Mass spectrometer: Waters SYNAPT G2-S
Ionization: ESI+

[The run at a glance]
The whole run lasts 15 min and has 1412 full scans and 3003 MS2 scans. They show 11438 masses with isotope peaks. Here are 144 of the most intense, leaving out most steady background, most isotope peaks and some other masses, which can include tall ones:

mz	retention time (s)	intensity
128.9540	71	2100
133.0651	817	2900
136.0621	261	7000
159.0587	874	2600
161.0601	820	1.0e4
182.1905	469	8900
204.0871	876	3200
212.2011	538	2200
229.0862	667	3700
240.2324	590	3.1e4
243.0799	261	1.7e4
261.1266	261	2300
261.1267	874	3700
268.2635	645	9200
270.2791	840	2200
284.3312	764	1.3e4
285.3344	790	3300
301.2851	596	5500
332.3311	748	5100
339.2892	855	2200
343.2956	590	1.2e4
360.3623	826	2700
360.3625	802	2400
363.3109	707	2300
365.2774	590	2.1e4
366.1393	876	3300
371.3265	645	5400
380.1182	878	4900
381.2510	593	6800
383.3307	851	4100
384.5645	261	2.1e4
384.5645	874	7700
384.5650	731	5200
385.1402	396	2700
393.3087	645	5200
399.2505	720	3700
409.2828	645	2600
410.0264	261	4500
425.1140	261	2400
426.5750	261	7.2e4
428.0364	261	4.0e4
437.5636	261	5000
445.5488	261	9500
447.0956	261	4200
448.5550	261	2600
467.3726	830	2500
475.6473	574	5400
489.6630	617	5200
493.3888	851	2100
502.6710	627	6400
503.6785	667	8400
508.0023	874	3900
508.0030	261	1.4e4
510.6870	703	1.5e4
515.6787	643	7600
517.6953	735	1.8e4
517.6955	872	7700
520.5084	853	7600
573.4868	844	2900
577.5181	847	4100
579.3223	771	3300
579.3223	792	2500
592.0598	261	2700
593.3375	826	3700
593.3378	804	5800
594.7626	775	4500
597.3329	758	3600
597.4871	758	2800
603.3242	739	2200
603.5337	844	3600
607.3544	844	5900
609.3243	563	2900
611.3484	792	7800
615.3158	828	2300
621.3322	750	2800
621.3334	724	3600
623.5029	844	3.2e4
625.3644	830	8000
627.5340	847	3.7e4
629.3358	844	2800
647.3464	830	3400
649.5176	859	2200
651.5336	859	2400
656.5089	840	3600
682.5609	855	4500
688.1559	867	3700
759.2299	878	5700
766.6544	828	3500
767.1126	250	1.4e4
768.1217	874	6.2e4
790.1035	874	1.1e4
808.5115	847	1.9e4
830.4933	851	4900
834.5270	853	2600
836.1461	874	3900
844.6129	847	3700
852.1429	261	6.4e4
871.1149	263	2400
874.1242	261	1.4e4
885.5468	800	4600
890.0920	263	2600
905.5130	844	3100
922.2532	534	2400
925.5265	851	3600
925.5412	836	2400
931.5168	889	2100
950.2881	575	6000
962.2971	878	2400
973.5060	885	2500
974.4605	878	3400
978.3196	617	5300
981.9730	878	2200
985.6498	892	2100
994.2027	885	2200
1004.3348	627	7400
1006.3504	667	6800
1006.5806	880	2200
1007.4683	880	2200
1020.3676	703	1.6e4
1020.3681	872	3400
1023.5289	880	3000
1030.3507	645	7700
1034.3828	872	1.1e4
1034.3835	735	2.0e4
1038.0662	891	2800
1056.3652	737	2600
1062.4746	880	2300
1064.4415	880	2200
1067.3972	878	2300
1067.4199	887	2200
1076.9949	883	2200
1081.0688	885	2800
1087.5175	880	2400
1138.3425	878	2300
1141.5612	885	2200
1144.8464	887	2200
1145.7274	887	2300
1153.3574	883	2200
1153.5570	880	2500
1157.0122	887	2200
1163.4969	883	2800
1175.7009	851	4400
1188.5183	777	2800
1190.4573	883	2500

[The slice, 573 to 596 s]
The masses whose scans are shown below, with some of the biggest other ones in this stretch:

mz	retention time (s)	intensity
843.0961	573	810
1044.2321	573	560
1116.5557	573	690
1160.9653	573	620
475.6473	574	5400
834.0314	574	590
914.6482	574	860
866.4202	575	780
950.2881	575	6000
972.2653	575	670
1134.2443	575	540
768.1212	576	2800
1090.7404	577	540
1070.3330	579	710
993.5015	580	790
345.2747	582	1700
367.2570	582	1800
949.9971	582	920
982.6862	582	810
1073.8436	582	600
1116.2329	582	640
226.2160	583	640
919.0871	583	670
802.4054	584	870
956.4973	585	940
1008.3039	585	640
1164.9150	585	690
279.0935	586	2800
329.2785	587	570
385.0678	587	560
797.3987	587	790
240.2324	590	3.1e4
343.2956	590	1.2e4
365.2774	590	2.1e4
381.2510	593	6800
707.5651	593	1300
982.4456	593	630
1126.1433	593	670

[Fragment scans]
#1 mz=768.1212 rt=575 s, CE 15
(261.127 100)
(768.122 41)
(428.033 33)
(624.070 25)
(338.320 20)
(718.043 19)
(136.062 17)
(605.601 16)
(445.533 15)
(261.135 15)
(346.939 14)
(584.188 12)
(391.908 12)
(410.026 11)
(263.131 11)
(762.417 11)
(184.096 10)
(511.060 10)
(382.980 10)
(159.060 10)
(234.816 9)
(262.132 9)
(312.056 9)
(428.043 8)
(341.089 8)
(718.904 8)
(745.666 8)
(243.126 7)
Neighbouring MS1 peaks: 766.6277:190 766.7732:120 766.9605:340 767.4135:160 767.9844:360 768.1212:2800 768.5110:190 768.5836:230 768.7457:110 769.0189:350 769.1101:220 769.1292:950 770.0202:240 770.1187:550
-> [M+H]+ of C21H36N7O16P3S: Coenzyme a, CC(C)(COP(=O)(O)OP(=O)(O)OCC1OC(n2cnc3c(N)ncnc32)C(O)C1OP(=O)(O)O)C(O)C(=O)NCCC(=O)NCCS, or an isomer much like it. Class: Purine nucleotides.
Ranked candidates for C21H36N7O16P3S [M+H]+: Coenzyme a, CC(C)(COP(=O)(O)OP(=O)(O)OCC1OC(n2cnc3c(N)ncnc32)C(O)C1OP(=O)(O)O)C(O)C(=O)NCCC(=O)NCCS: 0.32; CC(C)(COP(=O)(O)OP(=O)(O)OCC1OC(n2cnc3c(N)ncnc32)C(OP(=O)(O)O)C1O)C(O)C(=O)NCCC(=O)NCCS: 0.25; CC(C)(CC(O)C(=O)NCCC(=O)NCCS)OP(=O)(O)OP(=O)(O)OCC1OC(n2cnc3c(N)ncnc32)C(O)C1OP(=O)(O)O: 0.16; CC(C)(COP(=O)(OCC1OC(n2cnc3c(N)ncnc32)C(O)C1OP(=O)(O)O)OP(=O)(O)O)C(O)C(=O)NCCC(=O)NCCS: 0.08; none of these: 0.19

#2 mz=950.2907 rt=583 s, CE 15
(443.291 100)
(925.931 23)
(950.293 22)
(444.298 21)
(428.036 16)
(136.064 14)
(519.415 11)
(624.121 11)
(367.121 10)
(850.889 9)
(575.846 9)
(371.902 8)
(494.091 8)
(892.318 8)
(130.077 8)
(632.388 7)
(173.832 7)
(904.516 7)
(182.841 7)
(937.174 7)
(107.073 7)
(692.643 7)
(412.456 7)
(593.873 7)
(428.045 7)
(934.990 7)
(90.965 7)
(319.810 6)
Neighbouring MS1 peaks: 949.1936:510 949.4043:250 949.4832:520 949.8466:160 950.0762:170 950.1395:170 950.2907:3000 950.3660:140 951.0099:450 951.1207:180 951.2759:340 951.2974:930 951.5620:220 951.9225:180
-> Tentatively dodecanoyl-CoA, CCCCCCCCCCCC(=O)SCCNC(=O)CCNC(=O)C(O)C(C)(C)COP(=O)(O)OP(=O)(O)OCC1OC(n2cnc3c(N)ncnc32)C(O)C1OP(=O)(O)O or a related isomer (C33H58N7O17P3S, [M+H]+). Class: Fatty Acyls.
Ranked candidates for C33H58N7O17P3S [M+H]+: dodecanoyl-CoA, CCCCCCCCCCCC(=O)SCCNC(=O)CCNC(=O)C(O)C(C)(C)COP(=O)(O)OP(=O)(O)OCC1OC(n2cnc3c(N)ncnc32)C(O)C1OP(=O)(O)O: 0.31; 3-methylundecanoyl-CoA, CCCCCCCCC(C)CC(=O)SCCNC(=O)CCNC(=O)C(O)C(C)(C)COP(=O)(O)OP(=O)(O)OCC1OC(n2cnc3c(N)ncnc32)C(O)C1OP(=O)(O)O: 0.13; CC(C)CCCCCCCCC(=O)SCCNC(=O)CCNC(=O)C(O)C(C)(C)COP(=O)(O)OP(=O)(O)OCC1OC(n2cnc3c(N)ncnc32)C(O)C1OP(=O)(O)O: 0.10; CCC(C)CCCCCCCC(=O)SCCNC(=O)CCNC(=O)C(O)C(C)(C)COP(=O)(O)OP(=O)(O)OCC1OC(n2cnc3c(N)ncnc32)C(O)C1OP(=O)(O)O: 0.05; none of these: 0.41

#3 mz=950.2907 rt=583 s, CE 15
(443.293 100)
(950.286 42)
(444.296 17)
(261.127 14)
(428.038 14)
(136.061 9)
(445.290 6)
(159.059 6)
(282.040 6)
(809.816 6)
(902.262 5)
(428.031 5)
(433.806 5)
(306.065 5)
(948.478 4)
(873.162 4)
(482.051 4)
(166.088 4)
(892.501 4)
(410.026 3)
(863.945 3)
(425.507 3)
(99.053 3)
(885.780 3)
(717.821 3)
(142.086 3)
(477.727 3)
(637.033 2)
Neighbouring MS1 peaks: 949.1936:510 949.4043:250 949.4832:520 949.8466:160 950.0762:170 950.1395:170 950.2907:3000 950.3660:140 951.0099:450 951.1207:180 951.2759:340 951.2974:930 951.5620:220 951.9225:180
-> Tentatively dodecanoyl-CoA, CCCCCCCCCCCC(=O)SCCNC(=O)CCNC(=O)C(O)C(C)(C)COP(=O)(O)OP(=O)(O)OCC1OC(n2cnc3c(N)ncnc32)C(O)C1OP(=O)(O)O or a related isomer (C33H58N7O17P3S, [M+H]+). Class: Fatty Acyls.
Fragment ions: 950.286 precursor; 159.059 C6H11N2OS+
Ranked candidates for C33H58N7O17P3S [M+H]+: dodecanoyl-CoA, CCCCCCCCCCCC(=O)SCCNC(=O)CCNC(=O)C(O)C(C)(C)COP(=O)(O)OP(=O)(O)OCC1OC(n2cnc3c(N)ncnc32)C(O)C1OP(=O)(O)O: 0.21; CC(C)CCCCCCCCC(=O)SCCNC(=O)CCNC(=O)C(O)C(C)(C)COP(=O)(O)OP(=O)(O)OCC1OC(n2cnc3c(N)ncnc32)C(O)C1OP(=O)(O)O: 0.04; CCCCCC(C)CCCCC(=O)SCCNC(=O)CCNC(=O)C(O)C(C)(C)COP(=O)(O)OP(=O)(O)OCC1OC(n2cnc3c(N)ncnc32)C(O)C1OP(=O)(O)O: 0.03; none of these: 0.72

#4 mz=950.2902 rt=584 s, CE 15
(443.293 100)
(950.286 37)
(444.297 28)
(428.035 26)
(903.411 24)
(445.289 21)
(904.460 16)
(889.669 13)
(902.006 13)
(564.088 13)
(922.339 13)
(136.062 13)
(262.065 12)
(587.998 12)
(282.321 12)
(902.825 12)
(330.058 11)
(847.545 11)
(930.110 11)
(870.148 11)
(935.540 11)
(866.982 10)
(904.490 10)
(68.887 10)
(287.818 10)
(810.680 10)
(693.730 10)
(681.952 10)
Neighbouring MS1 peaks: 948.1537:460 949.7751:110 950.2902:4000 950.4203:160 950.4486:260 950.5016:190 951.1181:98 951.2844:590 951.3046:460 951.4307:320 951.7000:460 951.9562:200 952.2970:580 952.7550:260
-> C33H59N7O17P3S+; most likely C33H58N7O17P3S as [M+H]+. No structure assigned.

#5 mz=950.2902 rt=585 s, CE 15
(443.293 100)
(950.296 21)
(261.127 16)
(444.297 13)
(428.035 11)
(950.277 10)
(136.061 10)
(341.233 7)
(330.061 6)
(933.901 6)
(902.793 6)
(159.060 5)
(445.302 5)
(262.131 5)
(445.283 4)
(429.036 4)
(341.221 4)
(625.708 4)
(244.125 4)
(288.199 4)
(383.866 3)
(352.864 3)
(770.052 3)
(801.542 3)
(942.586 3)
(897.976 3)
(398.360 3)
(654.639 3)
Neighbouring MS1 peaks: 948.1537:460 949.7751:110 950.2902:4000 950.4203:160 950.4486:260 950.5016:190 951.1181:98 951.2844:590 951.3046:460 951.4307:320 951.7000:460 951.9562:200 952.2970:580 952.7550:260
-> Tentatively dodecanoyl-CoA, CCCCCCCCCCCC(=O)SCCNC(=O)CCNC(=O)C(O)C(C)(C)COP(=O)(O)OP(=O)(O)OCC1OC(n2cnc3c(N)ncnc32)C(O)C1OP(=O)(O)O or a related isomer (C33H58N7O17P3S, [M+H]+). Class: Fatty Acyls.
Fragment ions: 950.296 precursor; 950.277 precursor; 159.060 C6H11N2OS+
Ranked candidates for C33H58N7O17P3S [M+H]+: dodecanoyl-CoA, CCCCCCCCCCCC(=O)SCCNC(=O)CCNC(=O)C(O)C(C)(C)COP(=O)(O)OP(=O)(O)OCC1OC(n2cnc3c(N)ncnc32)C(O)C1OP(=O)(O)O: 0.21; CC(C)CCCCCCCCC(=O)SCCNC(=O)CCNC(=O)C(O)C(C)(C)COP(=O)(O)OP(=O)(O)OCC1OC(n2cnc3c(N)ncnc32)C(O)C1OP(=O)(O)O: 0.04; CCCCCC(C)CCCCC(=O)SCCNC(=O)CCNC(=O)C(O)C(C)(C)COP(=O)(O)OP(=O)(O)OCC1OC(n2cnc3c(N)ncnc32)C(O)C1OP(=O)(O)O: 0.03; none of these: 0.72

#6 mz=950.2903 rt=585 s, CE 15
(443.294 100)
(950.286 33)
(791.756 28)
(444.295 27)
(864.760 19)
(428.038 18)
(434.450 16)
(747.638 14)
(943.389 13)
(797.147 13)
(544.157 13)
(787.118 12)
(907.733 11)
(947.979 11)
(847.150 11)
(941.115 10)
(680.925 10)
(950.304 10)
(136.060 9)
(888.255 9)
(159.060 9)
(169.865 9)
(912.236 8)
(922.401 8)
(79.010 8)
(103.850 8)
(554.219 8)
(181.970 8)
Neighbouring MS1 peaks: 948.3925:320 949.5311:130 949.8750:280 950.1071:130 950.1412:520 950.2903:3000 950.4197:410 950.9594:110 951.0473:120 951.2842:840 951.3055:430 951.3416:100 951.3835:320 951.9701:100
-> C33H59N7O17P3S+; most likely C33H58N7O17P3S as [M+H]+. No structure assigned.
Fragment ions: 950.286 precursor; 434.450 C28H56N3+
Ranked candidates for C33H58N7O17P3S [M+H]+: dodecanoyl-CoA, CCCCCCCCCCCC(=O)SCCNC(=O)CCNC(=O)C(O)C(C)(C)COP(=O)(O)OP(=O)(O)OCC1OC(n2cnc3c(N)ncnc32)C(O)C1OP(=O)(O)O: 0.29; 3-methylundecanoyl-CoA, CCCCCCCCC(C)CC(=O)SCCNC(=O)CCNC(=O)C(O)C(C)(C)COP(=O)(O)OP(=O)(O)OCC1OC(n2cnc3c(N)ncnc32)C(O)C1OP(=O)(O)O: 0.13; CC(C)CCCCCCCCC(=O)SCCNC(=O)CCNC(=O)C(O)C(C)(C)COP(=O)(O)OP(=O)(O)OCC1OC(n2cnc3c(N)ncnc32)C(O)C1OP(=O)(O)O: 0.10; CCC(C)CCCCCCCC(=O)SCCNC(=O)CCNC(=O)C(O)C(C)(C)COP(=O)(O)OP(=O)(O)OCC1OC(n2cnc3c(N)ncnc32)C(O)C1OP(=O)(O)O: 0.05; none of these: 0.43

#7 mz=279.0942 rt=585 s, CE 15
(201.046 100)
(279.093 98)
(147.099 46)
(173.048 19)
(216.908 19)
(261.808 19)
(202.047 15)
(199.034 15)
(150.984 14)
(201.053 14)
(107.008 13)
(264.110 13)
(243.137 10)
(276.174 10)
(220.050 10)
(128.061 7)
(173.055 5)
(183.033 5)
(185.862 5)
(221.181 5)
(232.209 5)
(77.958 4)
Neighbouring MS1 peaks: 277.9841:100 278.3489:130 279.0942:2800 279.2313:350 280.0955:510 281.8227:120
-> [M+H]+ of C18H15OP, probably Triphenylphosphine oxide, O=P(c1ccccc1)(c1ccccc1)c1ccccc1. Some main peaks are unassigned, so the spectrum may be mixed.

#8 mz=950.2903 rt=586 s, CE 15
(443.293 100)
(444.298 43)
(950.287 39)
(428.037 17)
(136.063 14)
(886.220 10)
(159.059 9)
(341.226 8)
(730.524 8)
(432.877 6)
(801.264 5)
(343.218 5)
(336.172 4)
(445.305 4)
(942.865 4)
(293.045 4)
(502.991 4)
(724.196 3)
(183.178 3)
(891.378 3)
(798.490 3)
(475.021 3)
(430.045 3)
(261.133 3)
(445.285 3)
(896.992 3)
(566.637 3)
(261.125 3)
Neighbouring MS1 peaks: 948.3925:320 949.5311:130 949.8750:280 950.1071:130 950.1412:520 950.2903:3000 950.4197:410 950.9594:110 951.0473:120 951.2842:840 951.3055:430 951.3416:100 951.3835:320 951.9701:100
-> Tentatively dodecanoyl-CoA, CCCCCCCCCCCC(=O)SCCNC(=O)CCNC(=O)C(O)C(C)(C)COP(=O)(O)OP(=O)(O)OCC1OC(n2cnc3c(N)ncnc32)C(O)C1OP(=O)(O)O or a related isomer (C33H58N7O17P3S, [M+H]+). Class: Fatty Acyls.
Fragment ions: 950.287 precursor; 886.220 C32H51N5O16P3S+; 159.059 C6H11N2OS+
Ranked candidates for C33H58N7O17P3S [M+H]+: dodecanoyl-CoA, CCCCCCCCCCCC(=O)SCCNC(=O)CCNC(=O)C(O)C(C)(C)COP(=O)(O)OP(=O)(O)OCC1OC(n2cnc3c(N)ncnc32)C(O)C1OP(=O)(O)O: 0.21; CC(C)CCCCCCCCC(=O)SCCNC(=O)CCNC(=O)C(O)C(C)(C)COP(=O)(O)OP(=O)(O)OCC1OC(n2cnc3c(N)ncnc32)C(O)C1OP(=O)(O)O: 0.04; CCCCCC(C)CCCCC(=O)SCCNC(=O)CCNC(=O)C(O)C(C)(C)COP(=O)(O)OP(=O)(O)OCC1OC(n2cnc3c(N)ncnc32)C(O)C1OP(=O)(O)O: 0.03; none of these: 0.72

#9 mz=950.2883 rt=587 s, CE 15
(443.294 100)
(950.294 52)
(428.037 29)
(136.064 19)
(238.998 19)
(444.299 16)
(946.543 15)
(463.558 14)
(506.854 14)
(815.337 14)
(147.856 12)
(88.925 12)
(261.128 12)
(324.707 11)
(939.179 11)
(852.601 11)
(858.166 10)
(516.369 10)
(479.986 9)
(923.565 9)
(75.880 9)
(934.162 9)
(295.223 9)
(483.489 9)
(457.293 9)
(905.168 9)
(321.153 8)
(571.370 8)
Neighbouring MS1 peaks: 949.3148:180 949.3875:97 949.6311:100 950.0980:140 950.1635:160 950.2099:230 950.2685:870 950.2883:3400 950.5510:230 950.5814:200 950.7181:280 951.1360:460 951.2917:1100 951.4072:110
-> C33H59N7O17P3S+; most likely C33H58N7O17P3S as [M+H]+. No structure assigned. Class: Fatty Acyls.
Ranked candidates for C33H58N7O17P3S [M+H]+: dodecanoyl-CoA, CCCCCCCCCCCC(=O)SCCNC(=O)CCNC(=O)C(O)C(C)(C)COP(=O)(O)OP(=O)(O)OCC1OC(n2cnc3c(N)ncnc32)C(O)C1OP(=O)(O)O: 0.29; 3-methylundecanoyl-CoA, CCCCCCCCC(C)CC(=O)SCCNC(=O)CCNC(=O)C(O)C(C)(C)COP(=O)(O)OP(=O)(O)OCC1OC(n2cnc3c(N)ncnc32)C(O)C1OP(=O)(O)O: 0.14; CCCCCC(C)CCCCC(=O)SCCNC(=O)CCNC(=O)C(O)C(C)(C)COP(=O)(O)OP(=O)(O)OCC1OC(n2cnc3c(N)ncnc32)C(O)C1OP(=O)(O)O: 0.10; CC(C)CCCCCCCCC(=O)SCCNC(=O)CCNC(=O)C(O)C(C)(C)COP(=O)(O)OP(=O)(O)OCC1OC(n2cnc3c(N)ncnc32)C(O)C1OP(=O)(O)O: 0.10; none of these: 0.37

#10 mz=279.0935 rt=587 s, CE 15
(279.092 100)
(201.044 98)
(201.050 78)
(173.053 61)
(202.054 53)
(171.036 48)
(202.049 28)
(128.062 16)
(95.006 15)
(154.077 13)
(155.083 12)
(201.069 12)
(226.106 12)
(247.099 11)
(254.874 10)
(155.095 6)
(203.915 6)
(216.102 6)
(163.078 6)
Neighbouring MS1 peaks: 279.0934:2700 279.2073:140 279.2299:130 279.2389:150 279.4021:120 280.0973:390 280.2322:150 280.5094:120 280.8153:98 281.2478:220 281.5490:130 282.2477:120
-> The ion is C18H16OP+. This scan alone may not settle the call.

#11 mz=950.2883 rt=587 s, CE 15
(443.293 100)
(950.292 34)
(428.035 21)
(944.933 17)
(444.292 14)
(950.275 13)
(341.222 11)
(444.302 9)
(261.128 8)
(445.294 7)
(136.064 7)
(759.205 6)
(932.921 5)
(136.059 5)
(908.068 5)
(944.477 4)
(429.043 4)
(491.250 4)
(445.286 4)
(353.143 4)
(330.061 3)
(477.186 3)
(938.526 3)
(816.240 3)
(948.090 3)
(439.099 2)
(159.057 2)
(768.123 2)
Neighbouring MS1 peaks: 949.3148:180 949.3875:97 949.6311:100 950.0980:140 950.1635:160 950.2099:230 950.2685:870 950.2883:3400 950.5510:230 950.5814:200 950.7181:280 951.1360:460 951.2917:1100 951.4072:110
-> Tentatively dodecanoyl-CoA, CCCCCCCCCCCC(=O)SCCNC(=O)CCNC(=O)C(O)C(C)(C)COP(=O)(O)OP(=O)(O)OCC1OC(n2cnc3c(N)ncnc32)C(O)C1OP(=O)(O)O or a related isomer (C33H58N7O17P3S, [M+H]+). Class: Fatty Acyls.
Ranked candidates for C33H58N7O17P3S [M+H]+: dodecanoyl-CoA, CCCCCCCCCCCC(=O)SCCNC(=O)CCNC(=O)C(O)C(C)(C)COP(=O)(O)OP(=O)(O)OCC1OC(n2cnc3c(N)ncnc32)C(O)C1OP(=O)(O)O: 0.21; CC(C)CCCCCCCCC(=O)SCCNC(=O)CCNC(=O)C(O)C(C)(C)COP(=O)(O)OP(=O)(O)OCC1OC(n2cnc3c(N)ncnc32)C(O)C1OP(=O)(O)O: 0.04; CCCCCC(C)CCCCC(=O)SCCNC(=O)CCNC(=O)C(O)C(C)(C)COP(=O)(O)OP(=O)(O)OCC1OC(n2cnc3c(N)ncnc32)C(O)C1OP(=O)(O)O: 0.03; none of these: 0.72

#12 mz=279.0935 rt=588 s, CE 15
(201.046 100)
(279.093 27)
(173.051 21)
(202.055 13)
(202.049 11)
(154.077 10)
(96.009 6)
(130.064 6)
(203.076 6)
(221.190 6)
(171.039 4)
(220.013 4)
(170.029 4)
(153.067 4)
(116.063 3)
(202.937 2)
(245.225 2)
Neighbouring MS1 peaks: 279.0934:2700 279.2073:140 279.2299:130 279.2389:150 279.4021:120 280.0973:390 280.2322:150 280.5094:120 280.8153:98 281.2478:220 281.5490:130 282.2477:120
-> Tentatively Triphenylphosphine oxide, O=P(c1ccccc1)(c1ccccc1)c1ccccc1 (C18H15OP, [M+H]+). Class: Benzene and substituted derivatives.
Fragment ions: 279.093 precursor; 201.046 C12H10OP+ (loss of C6H6)
Ranked candidates for C18H15OP [M+H]+: Triphenylphosphine oxide, O=P(c1ccccc1)(c1ccccc1)c1ccccc1: 0.69; none of these: 0.31

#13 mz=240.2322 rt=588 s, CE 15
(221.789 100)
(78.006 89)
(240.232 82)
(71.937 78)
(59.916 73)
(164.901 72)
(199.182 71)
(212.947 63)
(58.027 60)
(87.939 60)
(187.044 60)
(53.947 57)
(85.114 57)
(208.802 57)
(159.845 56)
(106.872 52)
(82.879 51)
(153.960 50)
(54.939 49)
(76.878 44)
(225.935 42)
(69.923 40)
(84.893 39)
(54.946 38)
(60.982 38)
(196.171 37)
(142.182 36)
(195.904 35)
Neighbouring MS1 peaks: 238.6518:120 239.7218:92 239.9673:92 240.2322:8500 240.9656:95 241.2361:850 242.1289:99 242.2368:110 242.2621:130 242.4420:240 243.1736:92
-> The ion is C15H30NO+. May be an in-source fragment. Some main peaks are unassigned, so the spectrum may be mixed.

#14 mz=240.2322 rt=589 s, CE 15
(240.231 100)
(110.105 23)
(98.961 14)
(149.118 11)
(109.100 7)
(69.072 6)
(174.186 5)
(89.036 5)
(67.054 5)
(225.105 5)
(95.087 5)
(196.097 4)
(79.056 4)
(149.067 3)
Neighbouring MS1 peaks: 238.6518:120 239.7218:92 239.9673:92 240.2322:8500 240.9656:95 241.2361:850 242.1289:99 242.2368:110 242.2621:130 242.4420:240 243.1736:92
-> The ion is C15H30NO+. This scan alone may not settle the call.

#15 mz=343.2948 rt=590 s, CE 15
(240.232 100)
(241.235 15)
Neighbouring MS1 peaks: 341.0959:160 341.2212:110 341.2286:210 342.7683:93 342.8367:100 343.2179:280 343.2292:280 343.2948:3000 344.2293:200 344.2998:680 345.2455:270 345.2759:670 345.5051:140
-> The ion is C19H39N2O3+. Class: Carboxylic acids and derivatives.
Fragment ions: 240.232 C15H30NO+

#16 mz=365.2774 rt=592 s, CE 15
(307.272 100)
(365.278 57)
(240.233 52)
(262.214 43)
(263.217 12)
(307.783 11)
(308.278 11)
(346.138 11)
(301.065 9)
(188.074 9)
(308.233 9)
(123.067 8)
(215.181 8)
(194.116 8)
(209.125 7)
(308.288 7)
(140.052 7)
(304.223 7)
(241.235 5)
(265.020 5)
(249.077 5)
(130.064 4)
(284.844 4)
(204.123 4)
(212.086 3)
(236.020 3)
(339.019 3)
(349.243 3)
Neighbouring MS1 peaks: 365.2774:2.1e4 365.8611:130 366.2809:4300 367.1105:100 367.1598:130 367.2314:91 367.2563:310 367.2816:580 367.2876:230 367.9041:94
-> Appears at about the same time as scan 15, and the two masses fit one molecule, C19H38N2O3, as [M+H]+ there and [M+Na]+ here. [M+Na]+ of C19H38N2O3; probably Lauramidopropyl betaine, CCCCCCCCCCCC(=O)NCCC[N+](C)(C)CC(=O)[O-] or a near isomer. Class: Carboxylic acids and derivatives.
Fragment ions: 365.278 precursor; 304.223 C17H31NNaO2+ (loss of C2H7NO); 240.233 C15H30NO+; 215.181 C16H23+; 209.125 C9H18N2NaO2+; 130.064 C9H8N+

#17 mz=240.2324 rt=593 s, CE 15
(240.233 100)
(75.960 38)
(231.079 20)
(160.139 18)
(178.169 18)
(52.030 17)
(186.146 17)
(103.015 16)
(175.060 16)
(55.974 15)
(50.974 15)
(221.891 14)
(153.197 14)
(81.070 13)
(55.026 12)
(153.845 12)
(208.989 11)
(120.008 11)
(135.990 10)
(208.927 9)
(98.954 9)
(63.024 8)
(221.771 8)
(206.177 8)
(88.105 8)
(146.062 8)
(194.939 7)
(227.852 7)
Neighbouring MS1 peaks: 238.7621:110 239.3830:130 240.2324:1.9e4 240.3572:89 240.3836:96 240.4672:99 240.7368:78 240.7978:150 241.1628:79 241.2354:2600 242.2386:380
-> Comes out with scan 16, which has this ion among its fragments, so it may be a piece formed before the scan. Going by this scan only: The ion is C15H30NO+. May be an in-source fragment. Some main peaks are unassigned, so the spectrum may be mixed.

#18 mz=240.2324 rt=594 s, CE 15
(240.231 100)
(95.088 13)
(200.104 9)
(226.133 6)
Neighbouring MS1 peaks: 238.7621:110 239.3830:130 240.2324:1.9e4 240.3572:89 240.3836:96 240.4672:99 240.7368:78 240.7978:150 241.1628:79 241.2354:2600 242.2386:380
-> Appears at about the same time as scan 16, whose fragments include this mass, so it may be a piece formed before the scan. Without that clue: The ion is C15H30NO+. May be an in-source fragment.

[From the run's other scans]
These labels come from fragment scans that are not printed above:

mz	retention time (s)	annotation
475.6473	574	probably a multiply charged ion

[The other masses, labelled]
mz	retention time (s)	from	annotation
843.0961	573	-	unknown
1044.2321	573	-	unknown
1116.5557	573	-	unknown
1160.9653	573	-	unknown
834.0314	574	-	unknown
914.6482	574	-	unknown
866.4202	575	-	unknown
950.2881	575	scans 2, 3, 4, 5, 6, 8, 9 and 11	tentatively dodecanoyl-CoA or an isomer, C33H58N7O17P3S [M+H]+
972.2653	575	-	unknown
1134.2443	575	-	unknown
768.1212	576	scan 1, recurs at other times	Coenzyme a or an isomer, C21H36N7O16P3S [M+H]+ (perhaps background, or a peak's tail)
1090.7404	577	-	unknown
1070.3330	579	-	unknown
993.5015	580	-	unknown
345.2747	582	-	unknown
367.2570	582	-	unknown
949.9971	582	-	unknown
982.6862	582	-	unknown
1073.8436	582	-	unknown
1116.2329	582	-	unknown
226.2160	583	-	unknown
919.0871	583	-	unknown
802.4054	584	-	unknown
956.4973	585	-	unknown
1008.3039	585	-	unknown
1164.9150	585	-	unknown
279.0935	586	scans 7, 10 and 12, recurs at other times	likely Triphenylphosphine oxide, C18H15OP [M+H]+ (the spectrum may be mixed), usually a lab contaminant (perhaps background, or a peak's tail)
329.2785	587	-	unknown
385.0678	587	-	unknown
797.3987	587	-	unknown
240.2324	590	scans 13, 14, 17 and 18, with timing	C15H30NO+, probably an in-source fragment of the molecule that gives 365.2774 (likely Lauramidopropyl betaine or an isomer), usually a lab contaminant
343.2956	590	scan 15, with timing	probably [M+H]+ of the molecule that gives 365.2774 (likely Lauramidopropyl betaine or an isomer), usually a lab contaminant
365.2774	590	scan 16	likely Lauramidopropyl betaine or an isomer, C19H38N2O3 [M+Na]+, usually a lab contaminant
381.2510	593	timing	probably [M+K]+ of the molecule that gives 365.2774 (likely Lauramidopropyl betaine or an isomer), usually a lab contaminant
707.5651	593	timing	probably [2M+Na]+ of the molecule that gives 365.2774 (likely Lauramidopropyl betaine or an isomer), usually a lab contaminant
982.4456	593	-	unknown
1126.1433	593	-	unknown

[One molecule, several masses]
- At 590 s, 5 masses probably come from one molecule, likely Lauramidopropyl betaine or an isomer (C19H38N2O3), usually a lab contaminant: 365.2774 [M+Na]+, 343.2956 [M+H]+, 381.2510 [M+K]+, 707.5651 [2M+Na]+ and 240.2324 fragment.